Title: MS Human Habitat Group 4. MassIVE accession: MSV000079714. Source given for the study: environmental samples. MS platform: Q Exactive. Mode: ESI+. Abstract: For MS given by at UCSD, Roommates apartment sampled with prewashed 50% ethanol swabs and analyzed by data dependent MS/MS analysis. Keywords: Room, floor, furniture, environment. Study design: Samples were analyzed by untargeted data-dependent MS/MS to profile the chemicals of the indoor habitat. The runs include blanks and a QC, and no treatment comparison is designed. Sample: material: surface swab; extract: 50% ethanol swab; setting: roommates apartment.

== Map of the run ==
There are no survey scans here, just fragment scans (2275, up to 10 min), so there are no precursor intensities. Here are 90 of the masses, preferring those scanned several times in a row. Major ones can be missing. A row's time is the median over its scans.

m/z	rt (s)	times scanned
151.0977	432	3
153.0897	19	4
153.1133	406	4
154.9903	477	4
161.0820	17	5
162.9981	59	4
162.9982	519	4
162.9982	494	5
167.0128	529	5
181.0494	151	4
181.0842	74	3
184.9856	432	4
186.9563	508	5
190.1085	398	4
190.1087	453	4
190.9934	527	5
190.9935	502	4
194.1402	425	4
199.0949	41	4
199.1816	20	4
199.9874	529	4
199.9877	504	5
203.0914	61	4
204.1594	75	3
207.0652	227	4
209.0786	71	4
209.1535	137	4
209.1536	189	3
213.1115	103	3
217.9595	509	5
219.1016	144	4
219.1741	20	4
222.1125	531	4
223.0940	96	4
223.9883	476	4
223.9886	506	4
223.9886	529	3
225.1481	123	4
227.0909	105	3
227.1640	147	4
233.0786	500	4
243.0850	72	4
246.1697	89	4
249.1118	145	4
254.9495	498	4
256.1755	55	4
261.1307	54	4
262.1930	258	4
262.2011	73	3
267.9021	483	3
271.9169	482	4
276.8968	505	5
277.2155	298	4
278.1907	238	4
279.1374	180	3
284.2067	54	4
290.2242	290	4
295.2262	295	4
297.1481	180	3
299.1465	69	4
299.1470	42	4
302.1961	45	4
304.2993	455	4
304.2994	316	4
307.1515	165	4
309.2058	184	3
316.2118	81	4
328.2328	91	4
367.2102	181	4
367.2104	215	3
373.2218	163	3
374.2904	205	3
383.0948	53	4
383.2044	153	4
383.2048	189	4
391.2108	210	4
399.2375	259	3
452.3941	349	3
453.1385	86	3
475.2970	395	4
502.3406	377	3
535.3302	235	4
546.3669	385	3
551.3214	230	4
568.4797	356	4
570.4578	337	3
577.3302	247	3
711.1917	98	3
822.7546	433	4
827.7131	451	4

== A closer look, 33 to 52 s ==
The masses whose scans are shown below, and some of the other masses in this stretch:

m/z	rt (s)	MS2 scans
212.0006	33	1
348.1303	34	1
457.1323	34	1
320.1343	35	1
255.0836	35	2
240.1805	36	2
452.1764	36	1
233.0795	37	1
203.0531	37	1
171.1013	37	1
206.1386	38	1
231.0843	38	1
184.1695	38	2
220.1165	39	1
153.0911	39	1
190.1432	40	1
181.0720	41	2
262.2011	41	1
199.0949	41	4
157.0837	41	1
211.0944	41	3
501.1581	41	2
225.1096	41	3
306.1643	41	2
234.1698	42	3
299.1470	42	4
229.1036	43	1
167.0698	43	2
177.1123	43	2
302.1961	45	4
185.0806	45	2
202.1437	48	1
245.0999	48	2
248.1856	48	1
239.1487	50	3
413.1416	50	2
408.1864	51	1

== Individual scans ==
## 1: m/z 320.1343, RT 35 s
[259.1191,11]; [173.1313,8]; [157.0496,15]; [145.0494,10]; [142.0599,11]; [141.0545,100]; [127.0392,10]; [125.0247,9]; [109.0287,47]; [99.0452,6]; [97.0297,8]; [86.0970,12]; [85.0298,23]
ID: C13H22NO8+; most likely C13H18O8 as [M+NH4]+. No structure assigned. Estimated probability 0.97. Likely class: Organooxygen compounds.
Peaks:
  157.0496: C7H9O4+ (loss of C6H13NO4)
  145.0494: C6H9O4+ (loss of C7H13NO4)
  141.0545: C7H9O3+ (loss of C6H13NO5)
  127.0392: C6H7O3+ (loss of C7H15NO5)
  109.0287: C6H5O2+
Possible structures for C13H18O8 [M+NH4]+ (probability):
  Methoxybenzenediol + O-Hex, COc1cc(O)ccc1OC1OC(CO)C(O)C(O)C1O, p=0.26
  COc1cc(O)cc(OC2OC(CO)C(O)C(O)C2O)c1, p=0.13
  Tachioside, COc1cc(OC2OC(CO)C(O)C(O)C2O)ccc1O, p=0.12
  COc1ccc(O)c(OC2OC(CO)C(O)C(O)C2O)c1, p=0.07
  COc1c(O)cccc1OC1OC(CO)C(O)C(O)C1O, p=0.06
  something else, p=0.36

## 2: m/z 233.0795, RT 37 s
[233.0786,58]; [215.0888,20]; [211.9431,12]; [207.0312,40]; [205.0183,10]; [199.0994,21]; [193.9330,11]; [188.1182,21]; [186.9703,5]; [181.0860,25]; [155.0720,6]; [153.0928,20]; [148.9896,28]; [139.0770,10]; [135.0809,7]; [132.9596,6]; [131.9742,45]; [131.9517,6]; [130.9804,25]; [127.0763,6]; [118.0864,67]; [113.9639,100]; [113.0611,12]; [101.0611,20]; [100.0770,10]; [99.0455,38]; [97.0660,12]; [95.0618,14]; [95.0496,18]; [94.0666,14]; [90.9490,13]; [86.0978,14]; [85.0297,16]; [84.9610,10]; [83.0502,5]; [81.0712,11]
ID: Small ions: 135.0809 C9H11O+, 118.0864 C5H12NO2+, 95.0496 C6H7O+.

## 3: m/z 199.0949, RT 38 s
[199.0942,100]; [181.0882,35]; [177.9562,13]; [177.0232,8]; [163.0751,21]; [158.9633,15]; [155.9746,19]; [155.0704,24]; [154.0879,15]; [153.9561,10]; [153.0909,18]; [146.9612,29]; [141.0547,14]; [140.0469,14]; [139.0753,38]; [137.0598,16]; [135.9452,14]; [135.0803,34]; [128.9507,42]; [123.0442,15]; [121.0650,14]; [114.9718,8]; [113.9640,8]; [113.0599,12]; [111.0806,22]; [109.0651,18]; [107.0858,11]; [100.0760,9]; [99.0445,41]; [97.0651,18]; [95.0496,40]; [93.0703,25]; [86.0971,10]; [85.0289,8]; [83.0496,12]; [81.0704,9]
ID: Precursor loses 2 H2O to 163.0751. Small ions: 155.0704 C8H11O3+, 141.0547 C7H9O3+, 135.0803 C9H11O+, 123.0442 C7H7O2+, 121.0650 C8H9O+, 113.0599 C6H9O2+, 111.0806 C7H11O+, 109.0651 C7H9O+, 107.0858 C8H11+, 99.0445 C5H7O2+, 97.0651 C6H9O+, 95.0496 C6H7O+.

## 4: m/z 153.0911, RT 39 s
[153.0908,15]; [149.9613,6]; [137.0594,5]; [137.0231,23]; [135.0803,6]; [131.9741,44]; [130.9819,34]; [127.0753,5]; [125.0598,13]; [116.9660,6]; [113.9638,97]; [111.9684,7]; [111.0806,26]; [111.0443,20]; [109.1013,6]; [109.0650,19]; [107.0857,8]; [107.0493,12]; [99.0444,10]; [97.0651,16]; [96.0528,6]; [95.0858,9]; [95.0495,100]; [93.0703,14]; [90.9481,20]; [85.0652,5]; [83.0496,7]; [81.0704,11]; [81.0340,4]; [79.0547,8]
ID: C9H13O2+; most likely C9H12O2 as [M+H]+. No structure assigned. Estimated probability 0.70.
Peaks:
  153.0908: precursor
  137.0594: C8H9O2+ (loss of CH4)
  135.0803: C9H11O+ (loss of H2O)
  127.0753: C7H11O2+ (loss of C2H2)
  125.0598: C7H9O2+ (loss of C2H4)
  111.0806: C7H11O+ (loss of C2H2O)
  111.0443: C6H7O2+ (loss of C3H6)
  109.1013: C8H13+ (loss of CO2)
  109.0650: C7H9O+ (loss of C2H4O)
  107.0857: C8H11+ (loss of CH2O2)
  107.0493: C7H7O+ (loss of C2H6O)
  99.0444: C5H7O2+ (loss of C4H6)
  97.0651: C6H9O+ (loss of C3H4O)
  95.0858: C7H11+ (loss of C2H2O2)
  95.0495: C6H7O+ (loss of C3H6O)
  93.0703: C7H9+ (loss of C2H4O2)
  85.0652: C5H9O+ (loss of C4H4O)
  83.0496: C5H7O+ (loss of C4H6O)
  81.0704: C6H9+ (loss of C3H4O2)
  81.0340: C5H5O+ (loss of C4H8O)
  79.0547: C6H7+ (loss of C3H6O2)

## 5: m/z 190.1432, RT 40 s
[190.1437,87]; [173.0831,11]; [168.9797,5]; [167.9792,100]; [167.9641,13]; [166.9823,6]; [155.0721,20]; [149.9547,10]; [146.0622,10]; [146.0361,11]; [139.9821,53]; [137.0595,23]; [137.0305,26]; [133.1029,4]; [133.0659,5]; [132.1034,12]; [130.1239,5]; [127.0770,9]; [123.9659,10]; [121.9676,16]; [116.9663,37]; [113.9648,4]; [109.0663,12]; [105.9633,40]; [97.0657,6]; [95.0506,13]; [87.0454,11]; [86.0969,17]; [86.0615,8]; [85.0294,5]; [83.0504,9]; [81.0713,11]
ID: Tentative composition C9H20NO3+. This spectrum alone may not be enough to confirm it. Much of the strong signal is not assigned to this ion.

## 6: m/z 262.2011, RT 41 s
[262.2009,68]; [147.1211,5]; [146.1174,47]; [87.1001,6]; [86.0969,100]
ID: C13H28NO4+; most likely C13H27NO4 as [M+H]+. No structure assigned. Estimated probability 0.80.
Peaks:
  262.2009: precursor
  146.1174: C7H16NO2+ (loss of C6H12O2)
  86.0969: C5H12N+ (loss of C8H16O4)

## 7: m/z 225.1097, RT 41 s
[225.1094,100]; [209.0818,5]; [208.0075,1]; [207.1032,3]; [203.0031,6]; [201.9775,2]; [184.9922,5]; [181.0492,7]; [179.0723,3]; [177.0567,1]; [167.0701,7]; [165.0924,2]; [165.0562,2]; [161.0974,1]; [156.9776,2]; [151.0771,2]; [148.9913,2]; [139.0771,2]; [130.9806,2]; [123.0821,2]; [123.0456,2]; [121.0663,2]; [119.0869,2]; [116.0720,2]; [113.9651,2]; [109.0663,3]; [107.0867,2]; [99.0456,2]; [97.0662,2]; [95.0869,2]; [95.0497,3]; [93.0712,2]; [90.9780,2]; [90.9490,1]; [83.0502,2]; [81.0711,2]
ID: Tentative composition C10H18NaO4+. This scan alone may not settle the call.

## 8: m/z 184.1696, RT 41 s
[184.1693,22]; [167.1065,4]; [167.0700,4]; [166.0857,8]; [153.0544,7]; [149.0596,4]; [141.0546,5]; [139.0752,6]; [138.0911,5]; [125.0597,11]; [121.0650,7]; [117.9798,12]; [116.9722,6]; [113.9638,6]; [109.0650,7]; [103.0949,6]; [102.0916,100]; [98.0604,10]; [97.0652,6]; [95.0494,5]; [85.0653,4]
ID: C11H22NO+; most likely C11H21NO as [M+H]+. No structure assigned. Estimated probability 0.74.
Peaks:
  184.1693: precursor
  102.0916: C5H12NO+ (loss of C6H10)
  98.0604: C5H8NO+ (loss of C6H14)
  97.0652: C6H9O+ (loss of C5H13N)
  95.0494: C6H7O+
  85.0653: C5H9O+ (loss of C6H13N)

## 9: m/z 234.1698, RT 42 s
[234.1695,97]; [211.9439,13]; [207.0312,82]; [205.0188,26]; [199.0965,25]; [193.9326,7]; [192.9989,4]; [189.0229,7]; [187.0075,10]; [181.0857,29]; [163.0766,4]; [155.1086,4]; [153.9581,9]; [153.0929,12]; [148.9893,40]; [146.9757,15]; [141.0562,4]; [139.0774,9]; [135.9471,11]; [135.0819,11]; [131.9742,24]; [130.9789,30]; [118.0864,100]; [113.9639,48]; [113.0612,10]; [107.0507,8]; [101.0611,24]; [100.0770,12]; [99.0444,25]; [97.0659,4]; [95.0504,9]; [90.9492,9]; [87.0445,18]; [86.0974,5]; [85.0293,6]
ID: Tentative composition C11H24NO4+. This scan alone may not settle the call. Much of the strong signal is not assigned to this ion.

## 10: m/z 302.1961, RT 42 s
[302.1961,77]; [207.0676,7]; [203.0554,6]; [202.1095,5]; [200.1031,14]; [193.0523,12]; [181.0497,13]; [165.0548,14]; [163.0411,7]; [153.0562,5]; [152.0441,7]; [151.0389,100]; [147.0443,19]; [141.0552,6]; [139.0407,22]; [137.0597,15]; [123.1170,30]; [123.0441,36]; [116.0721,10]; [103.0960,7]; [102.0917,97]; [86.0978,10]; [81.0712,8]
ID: Tentatively CC1(C)CC(OC(=O)CCC(=O)O)CC(C)(C)N1CCO (C15H27NO5, [M+H]+). Estimated probability 0.68.
Peaks:
  302.1961: precursor
  165.0548: C9H9O3+
  151.0389: C8H7O3+
  147.0443: C9H7O2+
  141.0552: C7H9O3+ (loss of C8H19NO2)
  137.0597: C8H9O2+
  123.1170: C9H15+ (loss of C6H13NO5)
  123.0441: C7H7O2+
  102.0917: C5H12NO+
Possible structures for C15H27NO5 [M+H]+ (probability):
  CC1(C)CC(OC(=O)CCC(=O)O)CC(C)(C)N1CCO, p=0.68
  something else, p=0.32

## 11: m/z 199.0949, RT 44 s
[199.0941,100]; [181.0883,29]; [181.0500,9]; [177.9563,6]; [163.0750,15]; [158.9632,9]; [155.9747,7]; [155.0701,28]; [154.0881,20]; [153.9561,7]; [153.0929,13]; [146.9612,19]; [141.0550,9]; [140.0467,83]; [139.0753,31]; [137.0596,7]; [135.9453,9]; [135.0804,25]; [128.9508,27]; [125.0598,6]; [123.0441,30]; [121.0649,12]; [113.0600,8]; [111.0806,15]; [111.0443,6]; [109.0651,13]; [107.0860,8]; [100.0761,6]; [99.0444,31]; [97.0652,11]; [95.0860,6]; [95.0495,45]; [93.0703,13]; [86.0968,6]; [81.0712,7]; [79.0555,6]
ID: Precursor loses 2 H2O to 163.0750. Small ions: 155.0701 C8H11O3+, 141.0550 C7H9O3+, 135.0804 C9H11O+, 125.0598 C7H9O2+, 123.0441 C7H7O2+, 121.0649 C8H9O+, 113.0600 C6H9O2+, 111.0806 C7H11O+, 111.0443 C6H7O2+, 109.0651 C7H9O+, 99.0444 C5H7O2+, 97.0652 C6H9O+, 95.0495 C6H7O+.

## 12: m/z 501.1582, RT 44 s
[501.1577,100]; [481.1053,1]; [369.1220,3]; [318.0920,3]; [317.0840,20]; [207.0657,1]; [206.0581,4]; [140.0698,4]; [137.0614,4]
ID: [M+Na]+ of C20H30O13; a weak lead is COc1cc(OC)c(OC2OC(COC3OCC(O)(CO)C3O)C(O)C(O)C2O)c(OC)c1 or something close to it. Estimated probability 0.51. Likely class: Organooxygen compounds.
Peaks:
  501.1577: precursor
  317.0840: C11H18NaO9+ (loss of C9H12O4)
  207.0657: C11H11O4+
  206.0581: C11H10O4+•

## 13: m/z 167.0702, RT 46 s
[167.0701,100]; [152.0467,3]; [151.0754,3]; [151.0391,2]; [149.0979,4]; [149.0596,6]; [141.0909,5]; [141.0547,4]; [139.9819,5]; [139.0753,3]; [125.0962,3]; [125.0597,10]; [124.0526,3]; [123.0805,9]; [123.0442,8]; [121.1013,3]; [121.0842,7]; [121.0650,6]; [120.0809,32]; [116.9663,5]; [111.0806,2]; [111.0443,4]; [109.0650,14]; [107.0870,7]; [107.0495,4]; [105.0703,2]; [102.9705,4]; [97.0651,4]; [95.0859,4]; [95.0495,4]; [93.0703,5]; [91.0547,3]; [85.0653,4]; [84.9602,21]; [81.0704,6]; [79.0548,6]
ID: Precursor loses H2O to 149.0596, C2H2O to 125.0597, CH2O2 to 121.0650, C3H2O3 to 81.0704. Small ions: 141.0547 C7H9O3+, 125.0597 C7H9O2+, 123.0442 C7H7O2+, 121.0650 C8H9O+, 111.0806 C7H11O+, 111.0443 C6H7O2+, 109.0650 C7H9O+, 107.0495 C7H7O+, 105.0703 C8H9+, 97.0651 C6H9O+, 95.0859 C7H11+, 95.0495 C6H7O+, 93.0703 C7H9+, 91.0547 C7H7+, 85.0653 C5H9O+, 81.0704 C6H9+, 79.0548 C6H7+.

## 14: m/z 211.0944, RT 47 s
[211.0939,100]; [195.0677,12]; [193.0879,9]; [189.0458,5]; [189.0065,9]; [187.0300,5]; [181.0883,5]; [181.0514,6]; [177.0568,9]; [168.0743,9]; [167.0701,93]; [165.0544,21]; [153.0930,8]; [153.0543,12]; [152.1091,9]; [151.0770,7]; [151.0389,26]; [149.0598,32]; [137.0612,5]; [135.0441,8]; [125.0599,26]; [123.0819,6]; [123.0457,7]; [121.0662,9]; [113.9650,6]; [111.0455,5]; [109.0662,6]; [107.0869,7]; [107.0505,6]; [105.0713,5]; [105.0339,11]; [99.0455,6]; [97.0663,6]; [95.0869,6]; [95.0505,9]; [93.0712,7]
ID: Tentative composition C9H16NaO4+. This spectrum alone may not be enough to confirm it.

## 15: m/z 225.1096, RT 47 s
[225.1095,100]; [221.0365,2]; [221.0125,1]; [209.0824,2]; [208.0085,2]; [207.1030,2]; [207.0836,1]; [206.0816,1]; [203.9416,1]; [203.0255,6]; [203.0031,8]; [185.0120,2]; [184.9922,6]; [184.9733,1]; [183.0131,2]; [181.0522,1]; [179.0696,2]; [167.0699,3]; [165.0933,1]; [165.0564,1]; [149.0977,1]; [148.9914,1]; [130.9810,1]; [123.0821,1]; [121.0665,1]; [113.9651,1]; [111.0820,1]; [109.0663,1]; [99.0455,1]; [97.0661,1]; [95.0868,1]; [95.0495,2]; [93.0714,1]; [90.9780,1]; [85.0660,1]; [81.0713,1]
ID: Tentative composition C10H18NaO4+.

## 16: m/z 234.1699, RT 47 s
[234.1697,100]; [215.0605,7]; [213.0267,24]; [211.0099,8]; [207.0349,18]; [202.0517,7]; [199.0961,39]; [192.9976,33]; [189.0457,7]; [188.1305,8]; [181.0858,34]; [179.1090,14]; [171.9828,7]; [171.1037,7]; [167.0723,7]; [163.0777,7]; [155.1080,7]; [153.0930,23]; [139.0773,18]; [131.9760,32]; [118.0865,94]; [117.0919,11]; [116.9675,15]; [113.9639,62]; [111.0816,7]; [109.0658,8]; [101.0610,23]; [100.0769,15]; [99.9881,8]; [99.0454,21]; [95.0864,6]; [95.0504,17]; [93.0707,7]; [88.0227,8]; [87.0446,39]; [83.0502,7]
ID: Tentative composition C11H24NO4+.

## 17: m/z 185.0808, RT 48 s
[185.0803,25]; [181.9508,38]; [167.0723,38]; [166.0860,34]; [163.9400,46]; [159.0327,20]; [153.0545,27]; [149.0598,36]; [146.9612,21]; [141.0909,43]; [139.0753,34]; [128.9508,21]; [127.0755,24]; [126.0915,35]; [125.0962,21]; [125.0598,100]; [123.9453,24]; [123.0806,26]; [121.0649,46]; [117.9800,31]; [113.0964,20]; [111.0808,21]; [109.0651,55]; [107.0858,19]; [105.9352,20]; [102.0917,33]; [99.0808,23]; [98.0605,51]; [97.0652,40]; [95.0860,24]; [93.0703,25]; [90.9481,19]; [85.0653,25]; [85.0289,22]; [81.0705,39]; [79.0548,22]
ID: C9H13O4+; most likely C9H12O4 as [M+H]+. No structure assigned. Estimated probability 0.79.
Peaks:
  185.0803: precursor
  153.0545: C8H9O3+ (loss of CH4O)
  149.0598: C9H9O2+ (loss of 2 H2O)
  141.0909: C8H13O2+ (loss of CO2)
  139.0753: C8H11O2+ (loss of CH2O2)
  127.0755: C7H11O2+ (loss of C2H2O2)
  125.0598: C7H9O2+ (loss of C2H4O2)
  121.0649: C8H9O+ (loss of CH2O2 + H2O)
  113.0964: C7H13O+ (loss of C2O3)
  111.0808: C7H11O+ (loss of C2H2O3)
  109.0651: C7H9O+ (loss of C2H4O3)
  107.0858: C8H11+ (loss of CH2O4)
  99.0808: C6H11O+ (loss of C3H2O3)
  97.0652: C6H9O+ (loss of C3H4O3)
  95.0860: C7H11+ (loss of C2H2O4)
  93.0703: C7H9+ (loss of C2H4O4)
  85.0653: C5H9O+ (loss of C4H4O3)
  85.0289: C4H5O2+ (loss of C5H8O2)
  81.0705: C6H9+ (loss of C3H4O4)
  79.0548: C6H7+ (loss of C3H6O4)
Possible structures for C9H12O4 [M+H]+ (probability):
  Vanylglycol, COc1cc(C(O)CO)ccc1O, p=0.15
  something else, p=0.85

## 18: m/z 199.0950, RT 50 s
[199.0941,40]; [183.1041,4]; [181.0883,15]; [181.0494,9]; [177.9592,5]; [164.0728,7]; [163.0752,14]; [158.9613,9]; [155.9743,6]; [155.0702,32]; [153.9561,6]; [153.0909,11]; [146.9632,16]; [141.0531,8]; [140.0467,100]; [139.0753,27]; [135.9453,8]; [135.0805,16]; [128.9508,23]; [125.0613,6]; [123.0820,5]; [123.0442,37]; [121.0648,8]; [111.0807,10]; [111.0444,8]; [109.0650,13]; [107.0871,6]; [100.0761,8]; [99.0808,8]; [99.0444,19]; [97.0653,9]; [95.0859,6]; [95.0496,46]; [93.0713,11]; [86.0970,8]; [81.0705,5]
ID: Precursor loses 2 H2O to 163.0752. Small ions: 155.0702 C8H11O3+, 135.0805 C9H11O+, 123.0442 C7H7O2+, 121.0648 C8H9O+, 111.0807 C7H11O+, 111.0444 C6H7O2+, 109.0650 C7H9O+, 99.0808 C6H11O+, 99.0444 C5H7O2+, 95.0859 C7H11+, 95.0496 C6H7O+.

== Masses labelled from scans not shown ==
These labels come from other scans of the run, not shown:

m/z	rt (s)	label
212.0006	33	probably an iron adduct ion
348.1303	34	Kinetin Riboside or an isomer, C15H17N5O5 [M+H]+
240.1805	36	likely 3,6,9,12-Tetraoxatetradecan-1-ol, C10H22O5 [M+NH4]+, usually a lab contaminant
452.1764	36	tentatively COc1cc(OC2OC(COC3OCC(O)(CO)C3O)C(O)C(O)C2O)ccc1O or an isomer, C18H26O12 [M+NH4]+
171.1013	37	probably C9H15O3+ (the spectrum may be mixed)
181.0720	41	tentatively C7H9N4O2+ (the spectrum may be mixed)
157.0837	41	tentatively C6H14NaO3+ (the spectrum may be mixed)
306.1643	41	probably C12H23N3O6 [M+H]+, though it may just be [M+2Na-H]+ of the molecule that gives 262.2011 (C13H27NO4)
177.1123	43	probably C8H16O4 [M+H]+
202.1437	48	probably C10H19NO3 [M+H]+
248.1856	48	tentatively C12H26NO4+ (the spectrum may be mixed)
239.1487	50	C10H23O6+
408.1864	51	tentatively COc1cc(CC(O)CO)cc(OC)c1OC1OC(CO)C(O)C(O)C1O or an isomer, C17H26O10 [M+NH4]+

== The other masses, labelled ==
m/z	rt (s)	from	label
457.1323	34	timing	probably [M+Na]+ of the molecule that gives 452.1764 (C18H26O12)
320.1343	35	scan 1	probably C13H18O8 [M+NH4]+
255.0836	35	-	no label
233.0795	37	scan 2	no label
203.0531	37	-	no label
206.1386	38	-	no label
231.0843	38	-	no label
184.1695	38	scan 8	probably C11H21NO [M+H]+
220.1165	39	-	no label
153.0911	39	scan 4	probably C9H12O2 [M+H]+
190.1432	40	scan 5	tentatively C9H20NO3+ (the spectrum may be mixed)
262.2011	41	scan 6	probably C13H27NO4 [M+H]+
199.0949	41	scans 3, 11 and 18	no label
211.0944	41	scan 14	tentatively C9H16NaO4+
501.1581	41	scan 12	tentatively COc1cc(OC)c(OC2OC(COC3OCC(O)(CO)C3O)C(O)C(O)C2O)c(OC)c1 or an isomer, C20H30O13 [M+Na]+
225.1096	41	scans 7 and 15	tentatively C10H18NaO4+
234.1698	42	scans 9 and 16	tentatively C11H24NO4+ (the spectrum may be mixed)
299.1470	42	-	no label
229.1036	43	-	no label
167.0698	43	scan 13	no label
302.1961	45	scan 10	tentatively CC1(C)CC(OC(=O)CCC(=O)O)CC(C)(C)N1CCO, C15H27NO5 [M+H]+, usually a lab contaminant
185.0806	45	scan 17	probably C9H12O4 [M+H]+
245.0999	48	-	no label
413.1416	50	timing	probably [M+Na]+ of the molecule that gives 408.1864 (tentatively COc1cc(CC(O)CO)cc(OC)c1OC1OC(CO)C(O)C(O)C1O or an isomer)

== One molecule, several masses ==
- At 36 s, 2 masses probably come from one molecule, tentatively COc1cc(OC2OC(COC3OCC(O)(CO)C3O)C(O)C(O)C2O)ccc1O or an isomer (C18H26O12): 452.1764 [M+NH4]+ and 457.1323 [M+Na]+.
- At 51 s, 2 masses probably come from one molecule, tentatively COc1cc(CC(O)CO)cc(OC)c1OC1OC(CO)C(O)C(O)C1O or an isomer (C17H26O10): 408.1864 [M+NH4]+ and 413.1416 [M+Na]+.